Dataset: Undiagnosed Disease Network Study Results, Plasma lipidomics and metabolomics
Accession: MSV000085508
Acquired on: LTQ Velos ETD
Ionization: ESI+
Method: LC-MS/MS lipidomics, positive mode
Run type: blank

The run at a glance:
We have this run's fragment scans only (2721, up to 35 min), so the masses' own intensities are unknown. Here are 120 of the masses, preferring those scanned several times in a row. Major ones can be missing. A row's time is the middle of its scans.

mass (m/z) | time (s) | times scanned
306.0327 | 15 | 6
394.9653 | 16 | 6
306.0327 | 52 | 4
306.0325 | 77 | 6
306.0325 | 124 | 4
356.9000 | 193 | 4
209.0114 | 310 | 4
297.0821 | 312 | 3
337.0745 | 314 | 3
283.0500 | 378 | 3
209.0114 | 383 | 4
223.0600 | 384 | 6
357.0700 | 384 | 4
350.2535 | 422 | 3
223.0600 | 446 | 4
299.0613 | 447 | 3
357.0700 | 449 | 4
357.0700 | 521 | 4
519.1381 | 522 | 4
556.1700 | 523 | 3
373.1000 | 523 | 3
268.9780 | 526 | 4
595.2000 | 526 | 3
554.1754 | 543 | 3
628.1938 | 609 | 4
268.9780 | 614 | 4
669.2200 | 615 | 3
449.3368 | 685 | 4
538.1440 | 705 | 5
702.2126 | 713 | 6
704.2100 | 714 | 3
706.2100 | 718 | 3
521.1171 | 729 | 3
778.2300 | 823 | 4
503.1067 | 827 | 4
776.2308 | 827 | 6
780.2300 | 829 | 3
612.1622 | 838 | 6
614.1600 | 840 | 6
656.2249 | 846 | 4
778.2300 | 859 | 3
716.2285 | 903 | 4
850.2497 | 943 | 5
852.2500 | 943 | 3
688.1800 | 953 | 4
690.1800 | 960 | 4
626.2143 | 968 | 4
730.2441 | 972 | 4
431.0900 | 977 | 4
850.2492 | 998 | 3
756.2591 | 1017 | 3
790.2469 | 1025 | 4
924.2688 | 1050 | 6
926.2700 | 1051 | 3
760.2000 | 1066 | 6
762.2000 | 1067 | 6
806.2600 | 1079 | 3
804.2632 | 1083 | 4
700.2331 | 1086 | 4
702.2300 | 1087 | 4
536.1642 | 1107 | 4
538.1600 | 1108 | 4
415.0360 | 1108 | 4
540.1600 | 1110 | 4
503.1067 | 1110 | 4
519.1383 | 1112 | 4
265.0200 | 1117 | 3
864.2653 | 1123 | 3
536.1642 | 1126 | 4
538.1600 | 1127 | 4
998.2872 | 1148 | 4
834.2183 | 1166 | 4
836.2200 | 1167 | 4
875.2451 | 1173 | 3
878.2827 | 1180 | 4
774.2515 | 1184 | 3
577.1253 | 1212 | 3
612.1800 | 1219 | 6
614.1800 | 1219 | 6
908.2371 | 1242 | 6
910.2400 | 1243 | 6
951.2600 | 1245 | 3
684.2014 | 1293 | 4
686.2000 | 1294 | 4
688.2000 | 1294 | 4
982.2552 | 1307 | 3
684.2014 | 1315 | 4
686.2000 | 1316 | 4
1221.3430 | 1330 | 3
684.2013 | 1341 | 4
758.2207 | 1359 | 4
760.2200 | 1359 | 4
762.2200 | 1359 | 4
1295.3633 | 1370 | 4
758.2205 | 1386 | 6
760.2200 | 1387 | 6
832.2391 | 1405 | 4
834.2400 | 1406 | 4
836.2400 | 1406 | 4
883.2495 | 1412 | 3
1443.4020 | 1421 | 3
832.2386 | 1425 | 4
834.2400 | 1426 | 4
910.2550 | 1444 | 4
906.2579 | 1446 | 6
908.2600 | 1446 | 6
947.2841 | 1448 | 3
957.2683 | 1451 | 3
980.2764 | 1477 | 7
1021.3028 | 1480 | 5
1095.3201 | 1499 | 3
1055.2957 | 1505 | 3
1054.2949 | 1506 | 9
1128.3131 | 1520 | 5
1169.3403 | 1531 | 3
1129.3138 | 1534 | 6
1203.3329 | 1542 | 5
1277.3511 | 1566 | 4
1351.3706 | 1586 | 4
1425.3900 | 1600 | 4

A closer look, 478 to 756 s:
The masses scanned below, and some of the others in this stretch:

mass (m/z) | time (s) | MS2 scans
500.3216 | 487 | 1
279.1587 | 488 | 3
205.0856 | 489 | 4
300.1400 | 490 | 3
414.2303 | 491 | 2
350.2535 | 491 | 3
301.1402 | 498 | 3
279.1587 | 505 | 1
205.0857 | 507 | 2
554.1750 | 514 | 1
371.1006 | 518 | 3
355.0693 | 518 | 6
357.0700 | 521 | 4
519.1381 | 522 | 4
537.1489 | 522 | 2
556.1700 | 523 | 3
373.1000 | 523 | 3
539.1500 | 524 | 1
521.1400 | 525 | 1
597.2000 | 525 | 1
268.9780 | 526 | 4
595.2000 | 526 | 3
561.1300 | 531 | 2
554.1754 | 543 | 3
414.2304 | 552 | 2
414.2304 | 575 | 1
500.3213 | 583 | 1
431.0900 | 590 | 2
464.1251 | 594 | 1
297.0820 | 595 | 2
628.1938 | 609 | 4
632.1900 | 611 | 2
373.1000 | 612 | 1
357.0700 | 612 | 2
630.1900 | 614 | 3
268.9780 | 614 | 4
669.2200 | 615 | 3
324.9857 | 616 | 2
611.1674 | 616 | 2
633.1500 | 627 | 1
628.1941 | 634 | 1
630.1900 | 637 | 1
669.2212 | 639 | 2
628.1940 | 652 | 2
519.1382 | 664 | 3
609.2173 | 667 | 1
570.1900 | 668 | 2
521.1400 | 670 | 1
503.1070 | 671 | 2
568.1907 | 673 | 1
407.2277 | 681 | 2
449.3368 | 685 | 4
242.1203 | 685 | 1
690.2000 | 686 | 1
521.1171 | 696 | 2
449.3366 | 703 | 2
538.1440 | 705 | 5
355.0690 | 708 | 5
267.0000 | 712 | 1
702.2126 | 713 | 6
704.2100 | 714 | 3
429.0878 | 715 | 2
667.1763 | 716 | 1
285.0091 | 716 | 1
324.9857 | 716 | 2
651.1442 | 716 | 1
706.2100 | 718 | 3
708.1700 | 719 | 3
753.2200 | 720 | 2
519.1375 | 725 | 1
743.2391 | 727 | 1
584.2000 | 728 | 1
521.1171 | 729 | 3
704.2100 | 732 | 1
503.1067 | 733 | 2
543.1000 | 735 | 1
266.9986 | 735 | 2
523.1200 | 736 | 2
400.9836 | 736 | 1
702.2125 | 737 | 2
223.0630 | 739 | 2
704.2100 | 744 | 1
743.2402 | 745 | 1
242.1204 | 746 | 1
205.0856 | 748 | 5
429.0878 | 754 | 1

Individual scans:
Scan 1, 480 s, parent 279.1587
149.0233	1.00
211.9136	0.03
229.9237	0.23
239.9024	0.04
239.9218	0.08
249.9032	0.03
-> Ion C16H23O4+, likely [M+H]+ of C16H22O4; structure open. Class: Benzene and substituted derivatives.
Annotated peaks:
  m/z 149.0233 C8H5O3+ loss of C8H18O

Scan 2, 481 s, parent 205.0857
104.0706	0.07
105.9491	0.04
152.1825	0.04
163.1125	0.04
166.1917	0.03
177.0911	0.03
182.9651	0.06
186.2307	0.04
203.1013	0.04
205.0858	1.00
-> Tentative composition C12H13O3+. This scan alone may not settle the call.

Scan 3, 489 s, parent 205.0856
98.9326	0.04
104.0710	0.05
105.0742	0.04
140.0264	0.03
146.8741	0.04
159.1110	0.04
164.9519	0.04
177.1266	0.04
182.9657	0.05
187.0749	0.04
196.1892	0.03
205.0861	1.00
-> Tentative composition C12H13O3+. This scan alone may not settle the call.

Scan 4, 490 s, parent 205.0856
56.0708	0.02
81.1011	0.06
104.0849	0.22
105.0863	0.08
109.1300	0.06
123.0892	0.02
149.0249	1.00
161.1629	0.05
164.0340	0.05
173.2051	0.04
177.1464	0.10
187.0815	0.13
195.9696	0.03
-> Tentative composition C12H13O3+. This scan alone may not settle the call. Much of the strong signal is not assigned to this ion.

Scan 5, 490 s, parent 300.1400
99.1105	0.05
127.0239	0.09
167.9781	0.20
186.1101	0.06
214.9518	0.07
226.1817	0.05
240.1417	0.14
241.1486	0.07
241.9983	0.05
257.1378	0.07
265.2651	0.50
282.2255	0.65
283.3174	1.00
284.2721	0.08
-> Tentative composition C10H18N7O4+. Much of the strong signal is not assigned to this ion.

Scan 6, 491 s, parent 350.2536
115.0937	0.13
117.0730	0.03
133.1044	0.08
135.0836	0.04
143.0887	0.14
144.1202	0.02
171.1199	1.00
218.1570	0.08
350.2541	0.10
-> Formula candidates: C18H40NOS2+ 0.11.

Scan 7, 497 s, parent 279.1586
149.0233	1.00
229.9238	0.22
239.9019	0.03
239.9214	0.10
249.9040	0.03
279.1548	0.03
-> Ion C16H23O4+, likely [M+H]+ of C16H22O4; structure open. Class: Benzene and substituted derivatives. This scan alone may not settle the call.
Annotated peaks:
  m/z 149.0233 C8H5O3+ loss of C8H18O

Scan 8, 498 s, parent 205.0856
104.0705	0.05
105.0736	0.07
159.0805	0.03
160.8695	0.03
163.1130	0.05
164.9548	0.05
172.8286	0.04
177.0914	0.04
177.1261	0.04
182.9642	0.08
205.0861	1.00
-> Tentative composition C12H13O3+. This scan alone may not settle the call.

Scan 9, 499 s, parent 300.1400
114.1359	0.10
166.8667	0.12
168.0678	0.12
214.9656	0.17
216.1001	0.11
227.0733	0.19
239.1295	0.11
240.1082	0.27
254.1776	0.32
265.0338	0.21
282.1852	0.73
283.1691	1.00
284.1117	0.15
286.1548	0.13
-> Tentative composition C10H18N7O4+. Much of the strong signal is not assigned to this ion.

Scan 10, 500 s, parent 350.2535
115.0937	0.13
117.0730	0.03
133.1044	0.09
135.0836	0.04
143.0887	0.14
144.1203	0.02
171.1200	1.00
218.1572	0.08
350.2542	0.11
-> Formula candidates: C18H40NOS2+ 0.11.

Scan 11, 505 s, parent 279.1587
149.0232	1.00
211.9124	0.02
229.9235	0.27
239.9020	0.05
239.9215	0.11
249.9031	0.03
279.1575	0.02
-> Ion C16H23O4+, likely [M+H]+ of C16H22O4; structure open. This scan alone may not settle the call.
Ranked candidates for C16H22O4 [M+H]+:
  Dibutyl phthalate, CCCCOC(=O)c1ccccc1C(=O)OCCCC 26%
  Diisobutyl phthalate, CC(C)COC(=O)c1ccccc1C(=O)OCC(C)C 7%
  Octyl hydrogen phthalate, CCCCCCCCOC(=O)c1ccccc1C(=O)O 5%
  other 62%
Annotated peaks:
  m/z 149.0232 C8H5O3+ loss of C8H18O
  m/z 279.1575 precursor

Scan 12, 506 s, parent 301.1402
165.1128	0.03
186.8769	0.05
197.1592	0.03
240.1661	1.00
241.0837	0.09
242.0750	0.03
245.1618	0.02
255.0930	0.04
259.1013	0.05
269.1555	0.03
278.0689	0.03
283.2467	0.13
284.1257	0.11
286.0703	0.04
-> The ion is C16H22NaO4+. Another ion of the same compound would help confirm this. Much of the strong signal is not assigned to this ion.

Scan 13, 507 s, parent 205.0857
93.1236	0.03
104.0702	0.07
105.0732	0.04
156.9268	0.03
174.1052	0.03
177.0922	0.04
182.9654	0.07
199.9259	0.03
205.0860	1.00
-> Tentative composition C12H13O3+. This scan alone may not settle the call.

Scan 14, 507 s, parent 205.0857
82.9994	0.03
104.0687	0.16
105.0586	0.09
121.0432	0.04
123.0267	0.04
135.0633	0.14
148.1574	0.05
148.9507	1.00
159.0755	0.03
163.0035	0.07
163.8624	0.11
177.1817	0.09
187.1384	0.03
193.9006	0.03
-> Tentative composition C12H13O3+. This scan alone may not settle the call. Much of the strong signal is not assigned to this ion.

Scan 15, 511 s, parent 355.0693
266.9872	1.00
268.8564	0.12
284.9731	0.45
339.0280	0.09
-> Likely siloxane background ion. This scan alone may not settle the call.

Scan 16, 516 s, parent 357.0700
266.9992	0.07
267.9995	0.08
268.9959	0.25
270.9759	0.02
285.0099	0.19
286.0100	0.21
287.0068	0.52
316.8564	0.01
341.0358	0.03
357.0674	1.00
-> Formula candidates: C15H12F3N2O5+ 0.09.

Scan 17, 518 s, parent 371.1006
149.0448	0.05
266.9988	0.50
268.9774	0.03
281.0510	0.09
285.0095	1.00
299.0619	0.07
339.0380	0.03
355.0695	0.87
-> Likely siloxane background ion. This scan alone may not settle the call.

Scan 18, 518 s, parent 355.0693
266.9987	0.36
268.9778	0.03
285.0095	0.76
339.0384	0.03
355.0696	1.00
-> Likely siloxane background ion.

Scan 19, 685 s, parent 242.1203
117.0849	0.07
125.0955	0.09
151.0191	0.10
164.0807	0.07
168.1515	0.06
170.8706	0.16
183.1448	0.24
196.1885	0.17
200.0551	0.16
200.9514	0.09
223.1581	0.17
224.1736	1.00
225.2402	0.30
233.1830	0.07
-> Tentative composition C12H20NO2S+. This scan alone may not settle the call. Much of the strong signal is not assigned to this ion.

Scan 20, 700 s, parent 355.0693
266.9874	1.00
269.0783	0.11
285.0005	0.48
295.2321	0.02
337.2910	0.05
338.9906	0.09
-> Likely siloxane background ion. This scan alone may not settle the call.

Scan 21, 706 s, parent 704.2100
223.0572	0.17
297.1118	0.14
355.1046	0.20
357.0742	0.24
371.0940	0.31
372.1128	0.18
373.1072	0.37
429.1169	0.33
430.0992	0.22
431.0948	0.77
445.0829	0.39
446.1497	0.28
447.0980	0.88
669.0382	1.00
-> Likely siloxane background ion. This scan alone may not settle the call.

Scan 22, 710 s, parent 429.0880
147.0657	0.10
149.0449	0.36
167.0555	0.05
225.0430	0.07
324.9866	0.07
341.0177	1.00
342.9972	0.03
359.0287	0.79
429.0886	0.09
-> Likely siloxane background ion.

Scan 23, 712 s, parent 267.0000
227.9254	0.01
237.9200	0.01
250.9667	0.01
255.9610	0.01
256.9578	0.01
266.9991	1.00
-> Likely inorganic or metal-containing ion. This scan alone may not settle the call.

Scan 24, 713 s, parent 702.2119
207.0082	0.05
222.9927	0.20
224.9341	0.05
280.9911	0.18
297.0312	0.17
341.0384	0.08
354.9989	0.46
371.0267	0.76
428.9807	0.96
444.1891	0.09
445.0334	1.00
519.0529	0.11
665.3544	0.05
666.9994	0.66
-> Likely siloxane background ion. This scan alone may not settle the call.

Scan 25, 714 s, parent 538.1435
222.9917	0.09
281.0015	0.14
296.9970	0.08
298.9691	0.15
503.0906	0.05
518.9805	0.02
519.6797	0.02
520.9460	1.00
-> Likely siloxane background ion. This scan alone may not settle the call.

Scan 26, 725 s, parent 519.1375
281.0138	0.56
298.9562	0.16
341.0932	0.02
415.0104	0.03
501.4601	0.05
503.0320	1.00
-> Likely siloxane background ion. This scan alone may not settle the call.

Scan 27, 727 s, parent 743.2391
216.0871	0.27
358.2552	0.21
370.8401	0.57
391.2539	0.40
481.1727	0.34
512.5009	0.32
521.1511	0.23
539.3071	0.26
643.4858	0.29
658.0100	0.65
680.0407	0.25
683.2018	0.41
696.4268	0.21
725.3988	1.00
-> Tentative composition C33H43O19+. This scan alone may not settle the call. Much of the strong signal is not assigned to this ion.

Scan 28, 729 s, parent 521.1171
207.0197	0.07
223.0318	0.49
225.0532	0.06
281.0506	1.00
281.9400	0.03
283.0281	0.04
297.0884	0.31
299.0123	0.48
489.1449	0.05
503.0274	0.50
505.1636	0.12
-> Likely siloxane background ion. This scan alone may not settle the call.

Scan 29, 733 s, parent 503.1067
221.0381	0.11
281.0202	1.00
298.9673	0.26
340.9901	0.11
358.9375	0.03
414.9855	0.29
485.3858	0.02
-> Likely siloxane background ion. This scan alone may not settle the call.

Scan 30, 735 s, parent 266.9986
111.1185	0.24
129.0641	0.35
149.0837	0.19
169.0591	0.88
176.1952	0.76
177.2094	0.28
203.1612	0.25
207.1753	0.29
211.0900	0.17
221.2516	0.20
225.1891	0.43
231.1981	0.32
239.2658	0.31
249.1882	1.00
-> No annotation.

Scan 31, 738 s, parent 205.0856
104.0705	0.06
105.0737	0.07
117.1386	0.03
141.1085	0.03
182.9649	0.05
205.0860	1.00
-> Tentative composition C12H13O3+. This scan alone may not settle the call.

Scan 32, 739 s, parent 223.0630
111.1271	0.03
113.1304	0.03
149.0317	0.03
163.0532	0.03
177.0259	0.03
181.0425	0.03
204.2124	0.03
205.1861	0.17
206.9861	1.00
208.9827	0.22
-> Likely siloxane background ion. This scan alone may not settle the call.

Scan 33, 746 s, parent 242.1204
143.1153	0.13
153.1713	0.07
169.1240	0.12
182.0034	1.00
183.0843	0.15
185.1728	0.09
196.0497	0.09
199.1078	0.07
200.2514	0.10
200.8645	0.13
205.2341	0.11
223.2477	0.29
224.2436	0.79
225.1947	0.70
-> Tentative composition C12H20NO2S+. This scan alone may not settle the call. Much of the strong signal is not assigned to this ion.

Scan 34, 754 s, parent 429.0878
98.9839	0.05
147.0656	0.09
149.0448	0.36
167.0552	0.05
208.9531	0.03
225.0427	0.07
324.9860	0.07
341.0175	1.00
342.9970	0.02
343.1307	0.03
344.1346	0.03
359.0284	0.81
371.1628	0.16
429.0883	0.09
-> Likely siloxane background ion.

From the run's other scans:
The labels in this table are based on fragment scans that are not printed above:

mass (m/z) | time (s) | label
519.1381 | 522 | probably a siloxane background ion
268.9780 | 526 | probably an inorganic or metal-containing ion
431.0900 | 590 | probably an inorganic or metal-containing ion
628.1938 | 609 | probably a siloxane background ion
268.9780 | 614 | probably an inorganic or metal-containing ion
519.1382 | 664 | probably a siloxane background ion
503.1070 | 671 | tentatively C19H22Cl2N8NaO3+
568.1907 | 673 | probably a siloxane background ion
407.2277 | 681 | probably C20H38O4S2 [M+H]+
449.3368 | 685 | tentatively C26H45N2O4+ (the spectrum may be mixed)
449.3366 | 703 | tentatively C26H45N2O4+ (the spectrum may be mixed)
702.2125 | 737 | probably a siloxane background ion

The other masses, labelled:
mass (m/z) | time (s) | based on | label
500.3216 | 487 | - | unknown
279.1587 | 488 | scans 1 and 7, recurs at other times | probably C16H22O4 [M+H]+ (perhaps background, or a peak's tail)
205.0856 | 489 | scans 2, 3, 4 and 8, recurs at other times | tentatively C12H13O3+ (perhaps background, or a peak's tail)
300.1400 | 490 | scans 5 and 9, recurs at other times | tentatively C10H18N7O4+ (the spectrum may be mixed) (perhaps background, or a peak's tail)
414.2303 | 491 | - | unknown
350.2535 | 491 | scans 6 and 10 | unknown
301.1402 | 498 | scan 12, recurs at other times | probably C16H22NaO4+ (the spectrum may be mixed) (perhaps background, or a peak's tail)
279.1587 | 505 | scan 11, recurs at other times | probably C16H22O4 [M+H]+ (perhaps background, or a peak's tail)
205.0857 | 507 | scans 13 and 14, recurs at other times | tentatively C12H13O3+ (perhaps background, or a peak's tail)
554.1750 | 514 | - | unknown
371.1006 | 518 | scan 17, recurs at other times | probably a siloxane background ion (perhaps background, or a peak's tail)
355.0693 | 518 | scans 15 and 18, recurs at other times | probably a siloxane background ion (perhaps background, or a peak's tail)
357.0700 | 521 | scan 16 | unknown
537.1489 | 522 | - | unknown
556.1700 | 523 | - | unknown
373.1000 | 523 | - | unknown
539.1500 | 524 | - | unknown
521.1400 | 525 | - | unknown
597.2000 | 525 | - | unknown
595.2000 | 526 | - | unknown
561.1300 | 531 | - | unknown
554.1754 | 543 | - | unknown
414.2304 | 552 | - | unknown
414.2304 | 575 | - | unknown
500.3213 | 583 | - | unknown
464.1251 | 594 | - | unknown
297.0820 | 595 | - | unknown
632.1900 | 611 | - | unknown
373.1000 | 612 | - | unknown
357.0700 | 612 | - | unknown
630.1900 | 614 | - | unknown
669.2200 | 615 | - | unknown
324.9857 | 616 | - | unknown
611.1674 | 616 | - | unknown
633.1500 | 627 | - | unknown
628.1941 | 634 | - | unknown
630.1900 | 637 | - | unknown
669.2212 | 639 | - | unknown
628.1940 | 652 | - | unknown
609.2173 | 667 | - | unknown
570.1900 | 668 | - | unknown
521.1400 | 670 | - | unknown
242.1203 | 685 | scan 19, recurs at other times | tentatively C12H20NO2S+ (the spectrum may be mixed) (perhaps background, or a peak's tail)
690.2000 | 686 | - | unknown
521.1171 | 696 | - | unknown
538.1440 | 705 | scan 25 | probably a siloxane background ion
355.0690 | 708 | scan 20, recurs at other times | probably a siloxane background ion (perhaps background, or a peak's tail)
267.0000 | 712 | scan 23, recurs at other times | probably an inorganic or metal-containing ion (perhaps background, or a peak's tail)
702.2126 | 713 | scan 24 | probably a siloxane background ion
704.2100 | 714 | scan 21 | probably a siloxane background ion
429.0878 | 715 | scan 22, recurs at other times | probably a siloxane background ion (perhaps background, or a peak's tail)
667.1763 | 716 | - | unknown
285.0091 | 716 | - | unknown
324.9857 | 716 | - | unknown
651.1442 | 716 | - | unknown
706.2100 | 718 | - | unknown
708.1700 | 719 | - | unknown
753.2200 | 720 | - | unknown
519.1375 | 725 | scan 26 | probably a siloxane background ion
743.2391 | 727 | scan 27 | tentatively C33H43O19+ (the spectrum may be mixed)
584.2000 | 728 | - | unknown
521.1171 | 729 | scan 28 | probably a siloxane background ion
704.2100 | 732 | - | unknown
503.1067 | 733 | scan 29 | probably a siloxane background ion
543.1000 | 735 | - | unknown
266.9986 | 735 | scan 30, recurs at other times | unknown (perhaps background, or a peak's tail)
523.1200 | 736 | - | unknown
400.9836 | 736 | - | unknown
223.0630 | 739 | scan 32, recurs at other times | probably a siloxane background ion (perhaps background, or a peak's tail)
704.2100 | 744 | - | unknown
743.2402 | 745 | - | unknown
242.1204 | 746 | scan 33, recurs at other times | tentatively C12H20NO2S+ (the spectrum may be mixed) (perhaps background, or a peak's tail)
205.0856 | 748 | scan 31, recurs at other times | tentatively C12H13O3+ (perhaps background, or a peak's tail)
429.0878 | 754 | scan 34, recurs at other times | probably a siloxane background ion (perhaps background, or a peak's tail)